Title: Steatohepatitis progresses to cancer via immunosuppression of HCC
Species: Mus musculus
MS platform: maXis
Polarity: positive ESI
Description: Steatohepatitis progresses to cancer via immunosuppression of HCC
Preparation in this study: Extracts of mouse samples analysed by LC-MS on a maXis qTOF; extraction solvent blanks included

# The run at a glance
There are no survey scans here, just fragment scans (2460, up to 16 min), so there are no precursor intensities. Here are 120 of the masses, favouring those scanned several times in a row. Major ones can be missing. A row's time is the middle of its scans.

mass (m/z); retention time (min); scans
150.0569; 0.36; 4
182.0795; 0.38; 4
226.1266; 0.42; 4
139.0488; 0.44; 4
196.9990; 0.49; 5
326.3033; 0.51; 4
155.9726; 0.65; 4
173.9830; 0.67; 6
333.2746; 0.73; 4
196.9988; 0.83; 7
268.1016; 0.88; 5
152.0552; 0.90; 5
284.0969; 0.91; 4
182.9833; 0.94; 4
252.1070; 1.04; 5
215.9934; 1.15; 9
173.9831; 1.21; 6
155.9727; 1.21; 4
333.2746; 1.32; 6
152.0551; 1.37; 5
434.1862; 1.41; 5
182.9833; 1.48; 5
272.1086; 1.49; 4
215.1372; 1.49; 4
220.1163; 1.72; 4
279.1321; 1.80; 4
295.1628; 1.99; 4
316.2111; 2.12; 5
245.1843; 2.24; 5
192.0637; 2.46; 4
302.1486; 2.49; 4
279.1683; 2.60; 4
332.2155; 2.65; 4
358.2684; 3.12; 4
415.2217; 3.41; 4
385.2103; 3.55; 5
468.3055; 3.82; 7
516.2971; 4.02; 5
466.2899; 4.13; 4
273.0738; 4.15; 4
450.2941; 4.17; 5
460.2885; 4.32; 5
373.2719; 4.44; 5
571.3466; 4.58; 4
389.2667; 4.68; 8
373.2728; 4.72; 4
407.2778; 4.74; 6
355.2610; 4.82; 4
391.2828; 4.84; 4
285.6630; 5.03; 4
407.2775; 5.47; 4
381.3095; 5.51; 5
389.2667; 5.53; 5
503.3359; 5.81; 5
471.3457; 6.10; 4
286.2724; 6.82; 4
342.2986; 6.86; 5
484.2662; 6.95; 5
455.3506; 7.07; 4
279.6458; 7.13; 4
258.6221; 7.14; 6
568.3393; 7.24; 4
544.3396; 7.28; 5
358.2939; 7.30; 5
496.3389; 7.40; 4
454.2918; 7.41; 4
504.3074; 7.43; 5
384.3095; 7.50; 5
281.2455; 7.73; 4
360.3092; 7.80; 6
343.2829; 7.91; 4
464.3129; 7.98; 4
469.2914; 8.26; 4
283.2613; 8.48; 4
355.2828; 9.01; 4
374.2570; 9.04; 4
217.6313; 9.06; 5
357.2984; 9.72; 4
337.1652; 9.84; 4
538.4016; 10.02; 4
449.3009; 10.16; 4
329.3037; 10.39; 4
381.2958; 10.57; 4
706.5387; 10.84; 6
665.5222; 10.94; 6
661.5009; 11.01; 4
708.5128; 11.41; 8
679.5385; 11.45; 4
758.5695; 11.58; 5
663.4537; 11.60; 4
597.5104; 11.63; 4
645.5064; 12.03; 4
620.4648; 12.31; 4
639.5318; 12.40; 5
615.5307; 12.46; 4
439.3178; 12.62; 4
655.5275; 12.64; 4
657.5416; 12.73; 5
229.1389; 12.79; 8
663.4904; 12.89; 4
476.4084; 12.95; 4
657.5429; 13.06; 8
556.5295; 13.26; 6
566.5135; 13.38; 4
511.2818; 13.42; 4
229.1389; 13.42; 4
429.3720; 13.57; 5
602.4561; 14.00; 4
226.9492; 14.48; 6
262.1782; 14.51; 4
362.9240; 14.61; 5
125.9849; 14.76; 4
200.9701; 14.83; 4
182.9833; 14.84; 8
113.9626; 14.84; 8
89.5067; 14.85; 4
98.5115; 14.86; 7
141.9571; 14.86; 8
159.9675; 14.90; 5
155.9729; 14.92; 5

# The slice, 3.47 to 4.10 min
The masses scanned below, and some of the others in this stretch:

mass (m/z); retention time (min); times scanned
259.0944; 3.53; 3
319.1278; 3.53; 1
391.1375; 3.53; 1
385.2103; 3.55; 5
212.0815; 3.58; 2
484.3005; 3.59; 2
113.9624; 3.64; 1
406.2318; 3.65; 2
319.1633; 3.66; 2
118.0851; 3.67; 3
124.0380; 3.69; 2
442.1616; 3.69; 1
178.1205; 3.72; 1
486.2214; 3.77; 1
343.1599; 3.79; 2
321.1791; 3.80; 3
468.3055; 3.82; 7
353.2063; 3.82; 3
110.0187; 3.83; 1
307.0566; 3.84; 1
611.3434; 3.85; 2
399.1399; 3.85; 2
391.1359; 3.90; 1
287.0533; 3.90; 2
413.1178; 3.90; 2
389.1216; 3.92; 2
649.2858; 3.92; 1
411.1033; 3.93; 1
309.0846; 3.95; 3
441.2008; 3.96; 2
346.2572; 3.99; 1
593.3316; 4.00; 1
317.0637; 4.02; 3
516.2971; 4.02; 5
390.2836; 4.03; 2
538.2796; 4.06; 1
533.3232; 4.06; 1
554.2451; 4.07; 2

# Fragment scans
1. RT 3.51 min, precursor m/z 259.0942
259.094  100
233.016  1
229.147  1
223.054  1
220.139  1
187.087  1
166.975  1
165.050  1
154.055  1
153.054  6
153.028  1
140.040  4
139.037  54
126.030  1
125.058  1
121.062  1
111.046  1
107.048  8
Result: C15H15O4+; most likely C15H14O4 as [M+H]+. No structure assigned.
Structure candidates for C15H14O4 [M+H]+, most likely first: Apigeniflavan, Oc1ccc(C2CCc3c(O)cc(O)cc3O2)cc1 0.13; 5'-Hydroxyequol, Oc1ccc(C2COc3cc(O)cc(O)c3C2)cc1 0.11; other 0.76
Peaks: 107.048 C7H7O+; 139.037 C7H7O3+; 153.054 C8H9O3+; 259.094 C15H15O4+ precursor

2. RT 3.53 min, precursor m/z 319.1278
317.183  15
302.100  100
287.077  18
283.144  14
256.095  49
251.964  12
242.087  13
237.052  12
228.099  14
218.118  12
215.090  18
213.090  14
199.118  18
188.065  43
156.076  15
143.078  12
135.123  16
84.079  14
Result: Composition C16H19N2O5+; not identified further. This scan alone may not settle the call.
Peaks: 84.079 C5H10N+; 213.090 C14H13O2+; 215.090 C10H15O5+; 228.099 C14H14NO2+ (C2H5NO3 lost); 237.052 C15H9O3+; 256.095 C15H14NO3+ (CH5NO2 lost); 302.100 C16H16NO5+ (NH3 lost)

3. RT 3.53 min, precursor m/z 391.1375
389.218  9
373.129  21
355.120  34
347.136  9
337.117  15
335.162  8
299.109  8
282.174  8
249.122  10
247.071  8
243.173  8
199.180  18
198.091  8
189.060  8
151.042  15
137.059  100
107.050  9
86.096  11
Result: Tentative formulas, best first: C19H24N2O5P+, score 0.12. Small ions: 86.096 C5H12N+.

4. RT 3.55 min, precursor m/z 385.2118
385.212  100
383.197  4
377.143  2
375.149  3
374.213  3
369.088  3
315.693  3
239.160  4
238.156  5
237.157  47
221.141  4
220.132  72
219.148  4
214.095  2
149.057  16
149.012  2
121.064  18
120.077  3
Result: Composition C22H29N2O4+; not identified further.
Peaks: 121.064 C8H9O+; 149.057 C9H9O2+; 219.148 C13H19N2O+; 220.132 C13H18NO2+; 237.157 C13H21N2O2+; 238.156 C17H20N+; 385.212 C22H29N2O4+ precursor

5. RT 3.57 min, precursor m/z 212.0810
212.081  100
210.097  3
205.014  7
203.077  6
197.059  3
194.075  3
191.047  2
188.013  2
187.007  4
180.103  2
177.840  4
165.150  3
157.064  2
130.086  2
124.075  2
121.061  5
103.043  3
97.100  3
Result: Small ions: 97.100 C7H13+.

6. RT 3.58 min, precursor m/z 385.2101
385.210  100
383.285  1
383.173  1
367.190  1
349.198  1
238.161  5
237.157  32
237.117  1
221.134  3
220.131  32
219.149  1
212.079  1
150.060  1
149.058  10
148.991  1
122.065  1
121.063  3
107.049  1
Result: Composition C22H29N2O4+; not identified further.
Peaks: 121.063 C8H9O+; 149.058 C9H9O2+; 220.131 C13H18NO2+; 237.157 C13H21N2O2+; 385.210 C22H29N2O4+ precursor

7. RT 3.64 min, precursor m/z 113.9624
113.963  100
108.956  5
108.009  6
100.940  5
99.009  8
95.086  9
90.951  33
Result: Likely inorganic or metal-containing ion.

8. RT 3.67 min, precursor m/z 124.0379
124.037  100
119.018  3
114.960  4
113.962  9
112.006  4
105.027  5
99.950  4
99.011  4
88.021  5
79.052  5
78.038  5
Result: Composition C6H6NO2+; not identified further. This scan alone may not settle the call.

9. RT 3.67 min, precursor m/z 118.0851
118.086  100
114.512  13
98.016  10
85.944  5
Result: Best ion formula, uncertain: C5H12NO2+. This scan alone may not settle the call.

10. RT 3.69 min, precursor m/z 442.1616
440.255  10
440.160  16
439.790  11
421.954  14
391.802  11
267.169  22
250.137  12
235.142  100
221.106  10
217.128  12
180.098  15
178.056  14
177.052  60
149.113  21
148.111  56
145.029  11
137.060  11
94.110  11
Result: Small ions: 148.111 C10H14N+.

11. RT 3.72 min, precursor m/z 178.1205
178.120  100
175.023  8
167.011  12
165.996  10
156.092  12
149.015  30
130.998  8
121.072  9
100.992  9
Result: Best ion formula, uncertain: C11H16NO+. This scan alone may not settle the call.

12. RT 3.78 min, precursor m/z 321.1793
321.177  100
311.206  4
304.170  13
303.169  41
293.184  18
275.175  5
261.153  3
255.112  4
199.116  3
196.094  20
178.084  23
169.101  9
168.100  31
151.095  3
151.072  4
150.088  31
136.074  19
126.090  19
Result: C17H25N2O4+; most likely C17H24N2O4 as [M+H]+. No structure assigned.
Peaks: 126.090 C7H12NO+; 136.074 C8H10NO+; 151.095 C6H15O4+; 168.100 C9H14NO2+; 178.084 C10H12NO2+; 196.094 C10H14NO3+; 255.112 C15H15N2O2+; 275.175 C16H23N2O2+ (CH2O2 lost); 293.184 C16H25N2O3+ (CO lost); 303.169 C17H23N2O3+ (H2O lost); 321.177 C17H25N2O4+ precursor

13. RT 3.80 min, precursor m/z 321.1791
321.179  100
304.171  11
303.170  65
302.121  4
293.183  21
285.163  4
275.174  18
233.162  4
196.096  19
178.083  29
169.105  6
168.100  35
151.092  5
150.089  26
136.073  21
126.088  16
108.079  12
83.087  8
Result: C17H25N2O4+; most likely C17H24N2O4 as [M+H]+. No structure assigned.
Peaks: 108.079 C7H10N+; 150.089 C9H12NO+; 168.100 C9H14NO2+; 196.096 C10H14NO3+; 233.162 C14H21N2O+ (C3H4O3 lost); 275.174 C16H23N2O2+ (CH2O2 lost); 293.183 C16H25N2O3+ (CO lost); 303.170 C17H23N2O3+ (H2O lost); 321.179 C17H25N2O4+ precursor

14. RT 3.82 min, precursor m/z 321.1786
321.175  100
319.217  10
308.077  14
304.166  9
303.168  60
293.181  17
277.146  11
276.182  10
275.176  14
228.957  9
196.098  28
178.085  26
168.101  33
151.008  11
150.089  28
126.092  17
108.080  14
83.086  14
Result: Composition C17H25N2O4+; not identified further. This scan alone may not settle the call.
Peaks: 83.086 C6H11+; 108.080 C7H10N+; 126.092 C7H12NO+; 150.089 C9H12NO+; 168.101 C9H14NO2+; 178.085 C10H12NO2+; 303.168 C17H23N2O3+ (H2O lost); 321.175 C17H25N2O4+ precursor

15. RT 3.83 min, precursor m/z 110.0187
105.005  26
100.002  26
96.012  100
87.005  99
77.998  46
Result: Likely inorganic or metal-containing ion. This scan alone may not settle the call.

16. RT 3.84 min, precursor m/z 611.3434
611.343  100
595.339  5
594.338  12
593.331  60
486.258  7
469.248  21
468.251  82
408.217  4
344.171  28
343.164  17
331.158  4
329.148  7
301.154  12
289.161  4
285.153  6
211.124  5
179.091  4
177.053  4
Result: C33H47N4O7+; most likely C33H46N4O7 as [M+H]+. No structure assigned.
Structure candidates for C33H46N4O7 [M+H]+, most likely first: CCC1C(C=C2NC(Cc3[nH]c(CC4NC(=O)C(C(C)O)=C4C)c(C)c3CCC(=O)O)=C(CCC(=O)O)C2C)NC(=O)C1C 0.06; CC=C1C(O)NC(Cc2[nH]c(C=c3[nH]c(=C(O)C4NC(=O)C(C)C4CC)c(C)c3CCC(=O)O)c(CCC(=O)O)c2C)C1C 0.06; other 0.88
Peaks: 177.053 C10H9O3+; 285.153 C12H21N4O4+; 329.148 C18H21N2O4+; 331.158 C13H23N4O6+; 344.171 C22H22N3O+; 468.251 C31H34NO3+; 469.248 C30H33N2O3+; 593.331 C33H45N4O6+ (H2O lost)

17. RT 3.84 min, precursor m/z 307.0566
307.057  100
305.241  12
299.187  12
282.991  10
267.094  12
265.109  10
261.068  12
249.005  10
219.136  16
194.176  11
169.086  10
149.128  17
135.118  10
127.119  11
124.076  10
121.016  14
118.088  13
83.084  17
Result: Best ion formula, uncertain: C16H12NaO5+. Another ion of the same compound would help confirm this. Much of the strong signal is not assigned to this ion.

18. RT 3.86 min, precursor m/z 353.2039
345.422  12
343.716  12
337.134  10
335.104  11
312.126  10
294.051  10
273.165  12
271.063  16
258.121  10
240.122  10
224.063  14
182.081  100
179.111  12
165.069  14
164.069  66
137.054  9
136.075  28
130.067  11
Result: Best ion formula, uncertain: C18H29N2O5+. This scan alone may not settle the call.
Peaks: 136.075 C8H10NO+; 137.054 C3H9N2O4+; 164.069 C9H10NO2+; 165.069 C13H9+; 182.081 C9H12NO3+; 240.122 C12H18NO4+; 273.165 C14H25O5+ (C4H4N2 lost)

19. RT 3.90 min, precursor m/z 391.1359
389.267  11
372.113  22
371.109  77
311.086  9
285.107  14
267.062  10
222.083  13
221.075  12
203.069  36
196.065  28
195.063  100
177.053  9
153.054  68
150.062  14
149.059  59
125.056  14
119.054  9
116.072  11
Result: Best ion formula, uncertain: C20H23O8+. This scan alone may not settle the call.
Peaks: 149.059 C9H9O2+; 153.054 C8H9O3+; 177.053 C10H9O3+; 195.063 C10H11O4+; 203.069 C12H11O3+; 285.107 C17H17O4+; 311.086 C18H15O5+

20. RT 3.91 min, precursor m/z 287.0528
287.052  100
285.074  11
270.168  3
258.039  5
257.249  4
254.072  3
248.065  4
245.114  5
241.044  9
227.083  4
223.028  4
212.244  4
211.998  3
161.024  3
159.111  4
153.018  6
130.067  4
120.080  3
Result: Unknown.

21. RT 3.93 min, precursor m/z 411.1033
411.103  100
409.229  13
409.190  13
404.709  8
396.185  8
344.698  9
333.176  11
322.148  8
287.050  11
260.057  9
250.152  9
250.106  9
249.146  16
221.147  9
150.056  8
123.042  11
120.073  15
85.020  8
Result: Composition C20H20NaO8+; not identified further. Another ion of the same compound would help confirm this.

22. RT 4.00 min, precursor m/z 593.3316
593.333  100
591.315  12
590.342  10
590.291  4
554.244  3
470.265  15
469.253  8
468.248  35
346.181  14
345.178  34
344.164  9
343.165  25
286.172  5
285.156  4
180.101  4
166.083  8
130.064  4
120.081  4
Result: C33H45N4O6+; most likely C33H44N4O6 as [M+H]+. No structure assigned. Class: Tetrapyrroles and derivatives.
Structure candidates for C33H44N4O6 [M+H]+, most likely first: Urobilinogen, CCC1=C(C)C(Cc2[nH]c(Cc3[nH]c(CC4NC(=O)C(C)=C4CC)c(C)c3CCC(=O)O)c(CCC(=O)O)c2C)NC1=O 0.47; C=CC1=C(C)C(Cc2[nH]c(CC3=C(CCC(=O)O)C(C)C(=CC4NC(=O)C(C)C4CC)N3)c(CCC(=O)O)c2C)NC1=O 0.05; CCC1=C(C)C(CC2=C(C)C(CCC(=O)O)C(=Cc3[nH]c(CC4=C(CC)C(C)C(=O)N4)c(C)c3CCC(=O)O)N2)NC1=O 0.03; CCC1=C(C)C(Cc2[nH]c(Cc3[nH]c(CC4NC(=O)C(CC)=C4C)c(C)c3CCC(=O)O)c(CCC(=O)O)c2C)NC1=O 0.03; other 0.42
Peaks: 120.081 C8H10N+; 130.064 C9H8N+; 180.101 C10H14NO2+; 286.172 C13H24N3O4+; 344.164 C23H22NO2+; 345.178 C19H25N2O4+; 593.333 C33H45N4O6+ precursor

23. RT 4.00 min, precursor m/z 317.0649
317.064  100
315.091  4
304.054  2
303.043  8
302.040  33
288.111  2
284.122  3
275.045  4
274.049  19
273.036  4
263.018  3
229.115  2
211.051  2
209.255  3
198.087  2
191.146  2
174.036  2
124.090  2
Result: Composition C16H13O7+; not identified further.
Peaks: 263.018 C12H7O7+ (C4H6 lost); 273.036 C14H9O6+ (C2H4O lost); 317.064 C16H13O7+ precursor

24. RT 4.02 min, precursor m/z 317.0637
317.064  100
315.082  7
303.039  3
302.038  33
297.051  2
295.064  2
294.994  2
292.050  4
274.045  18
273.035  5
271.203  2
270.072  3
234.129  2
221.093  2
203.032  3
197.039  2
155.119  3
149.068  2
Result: Composition C16H13O7+; not identified further.
Peaks: 203.032 C11H7O4+; 273.035 C14H9O6+ (C2H4O lost); 317.064 C16H13O7+ precursor

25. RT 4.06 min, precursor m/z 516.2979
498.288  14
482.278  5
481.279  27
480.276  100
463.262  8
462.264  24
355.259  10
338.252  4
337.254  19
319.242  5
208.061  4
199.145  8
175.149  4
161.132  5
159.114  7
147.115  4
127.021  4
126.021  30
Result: [M+H]+ of C26H45NO7S. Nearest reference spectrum taurohyocholic acid, CC(CCC(=O)NCCS(=O)(=O)O)C1CCC2C3C(O)C(O)C4CC(O)CCC4(C)C3CCC12C; the fit is partial, so an isomer is as likely. The isomer Taurocholic acid (CC(CCC(=O)NCCS(=O)(=O)O)C1CCC2C3C(O)CC4CC(O)CCC4(C)C3CC(O)C12C) fits about as well.
Peaks: 126.021 C2H8NO3S+; 338.252 C16H36NO6+; 355.259 C24H35O2+; 462.264 C26H40NO4S+ (3 H2O lost); 480.276 C26H42NO5S+ (2 H2O lost); 498.288 C26H44NO6S+ (H2O lost)

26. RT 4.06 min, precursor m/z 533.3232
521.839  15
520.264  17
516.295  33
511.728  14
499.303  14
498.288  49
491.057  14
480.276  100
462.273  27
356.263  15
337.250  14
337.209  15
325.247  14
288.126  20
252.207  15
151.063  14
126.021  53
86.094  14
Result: Elutes with scan 25, and the two masses fit one molecule, C26H45NO7S, as [M+H]+ there and [M+NH4]+ here. From this scan alone: Tentatively Taurocholic acid, CC(CCC(=O)NCCS(=O)(=O)O)C1CCC2C3C(O)CC4CC(O)CCC4(C)C3CC(O)C12C or a related isomer (C26H45NO7S, [M+NH4]+). Class: Steroids and steroid derivatives.
Peaks: 126.021 C2H8NO3S+; 337.209 C18H29N2O4+; 480.276 C26H42NO5S+ (2 H2O + NH3 lost); 498.288 C26H44NO6S+ (H2O + NH3 lost); 516.295 C26H46NO7S+ (NH3 lost)

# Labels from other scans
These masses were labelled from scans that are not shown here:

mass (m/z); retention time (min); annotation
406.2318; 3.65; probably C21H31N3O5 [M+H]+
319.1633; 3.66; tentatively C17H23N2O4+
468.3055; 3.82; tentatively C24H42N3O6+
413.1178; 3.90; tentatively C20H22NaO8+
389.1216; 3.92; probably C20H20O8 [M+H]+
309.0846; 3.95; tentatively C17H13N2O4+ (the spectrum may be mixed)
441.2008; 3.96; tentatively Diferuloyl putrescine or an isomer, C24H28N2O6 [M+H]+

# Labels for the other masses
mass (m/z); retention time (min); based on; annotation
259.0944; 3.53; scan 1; probably C15H14O4 [M+H]+
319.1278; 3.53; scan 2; probably C16H19N2O5+
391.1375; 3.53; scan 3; unassigned
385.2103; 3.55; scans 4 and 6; C22H29N2O4+
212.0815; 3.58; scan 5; unassigned
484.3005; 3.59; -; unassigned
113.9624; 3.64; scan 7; probably an inorganic or metal-containing ion
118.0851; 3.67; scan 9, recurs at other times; tentatively C5H12NO2+ (perhaps background, or a peak's tail)
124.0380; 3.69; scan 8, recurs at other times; probably C6H6NO2+ (perhaps background, or a peak's tail)
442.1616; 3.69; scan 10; unassigned
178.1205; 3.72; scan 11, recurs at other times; tentatively C11H16NO+ (perhaps background, or a peak's tail)
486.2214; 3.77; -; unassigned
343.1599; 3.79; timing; probably [M+Na]+ of the molecule that gives 321.1791 (C17H24N2O4)
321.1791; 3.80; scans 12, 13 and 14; probably C17H24N2O4 [M+H]+
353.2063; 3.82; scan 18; tentatively C18H29N2O5+
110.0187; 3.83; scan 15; probably an inorganic or metal-containing ion
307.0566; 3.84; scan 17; tentatively C16H12NaO5+ (the spectrum may be mixed)
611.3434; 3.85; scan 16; probably C33H46N4O7 [M+H]+
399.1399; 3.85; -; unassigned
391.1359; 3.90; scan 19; tentatively C20H23O8+
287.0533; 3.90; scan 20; unassigned
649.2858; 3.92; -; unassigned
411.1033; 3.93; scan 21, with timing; probably [M+Na]+ of the molecule that gives 389.1216 (C20H20O8)
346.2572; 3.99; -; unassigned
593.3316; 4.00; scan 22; probably C33H44N4O6 [M+H]+
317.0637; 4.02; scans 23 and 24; C16H13O7+
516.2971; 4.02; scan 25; tentatively taurohyocholic acid or an isomer, C26H45NO7S [M+H]+
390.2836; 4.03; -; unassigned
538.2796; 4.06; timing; probably [M+Na]+ of the molecule that gives 516.2971 (tentatively taurohyocholic acid or an isomer)
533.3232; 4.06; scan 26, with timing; tentatively Taurocholic acid or an isomer, C26H45NO7S [M+NH4]+, though it may just be [M+NH4]+ of the molecule that gives 516.2971 (tentatively taurohyocholic acid or an isomer)
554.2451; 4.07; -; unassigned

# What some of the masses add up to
- At 3.80 min, 2 masses probably come from one molecule, C17H24N2O4: 321.1791 [M+H]+ and 343.1599 [M+Na]+.
- At 3.92 min, 2 masses probably come from one molecule, C20H20O8: 389.1216 [M+H]+ and 411.1033 [M+Na]+.
- At 4.02 min, 2 masses probably come from one molecule, tentatively taurohyocholic acid or an isomer (C26H45NO7S): 516.2971 [M+H]+ and 538.2796 [M+Na]+.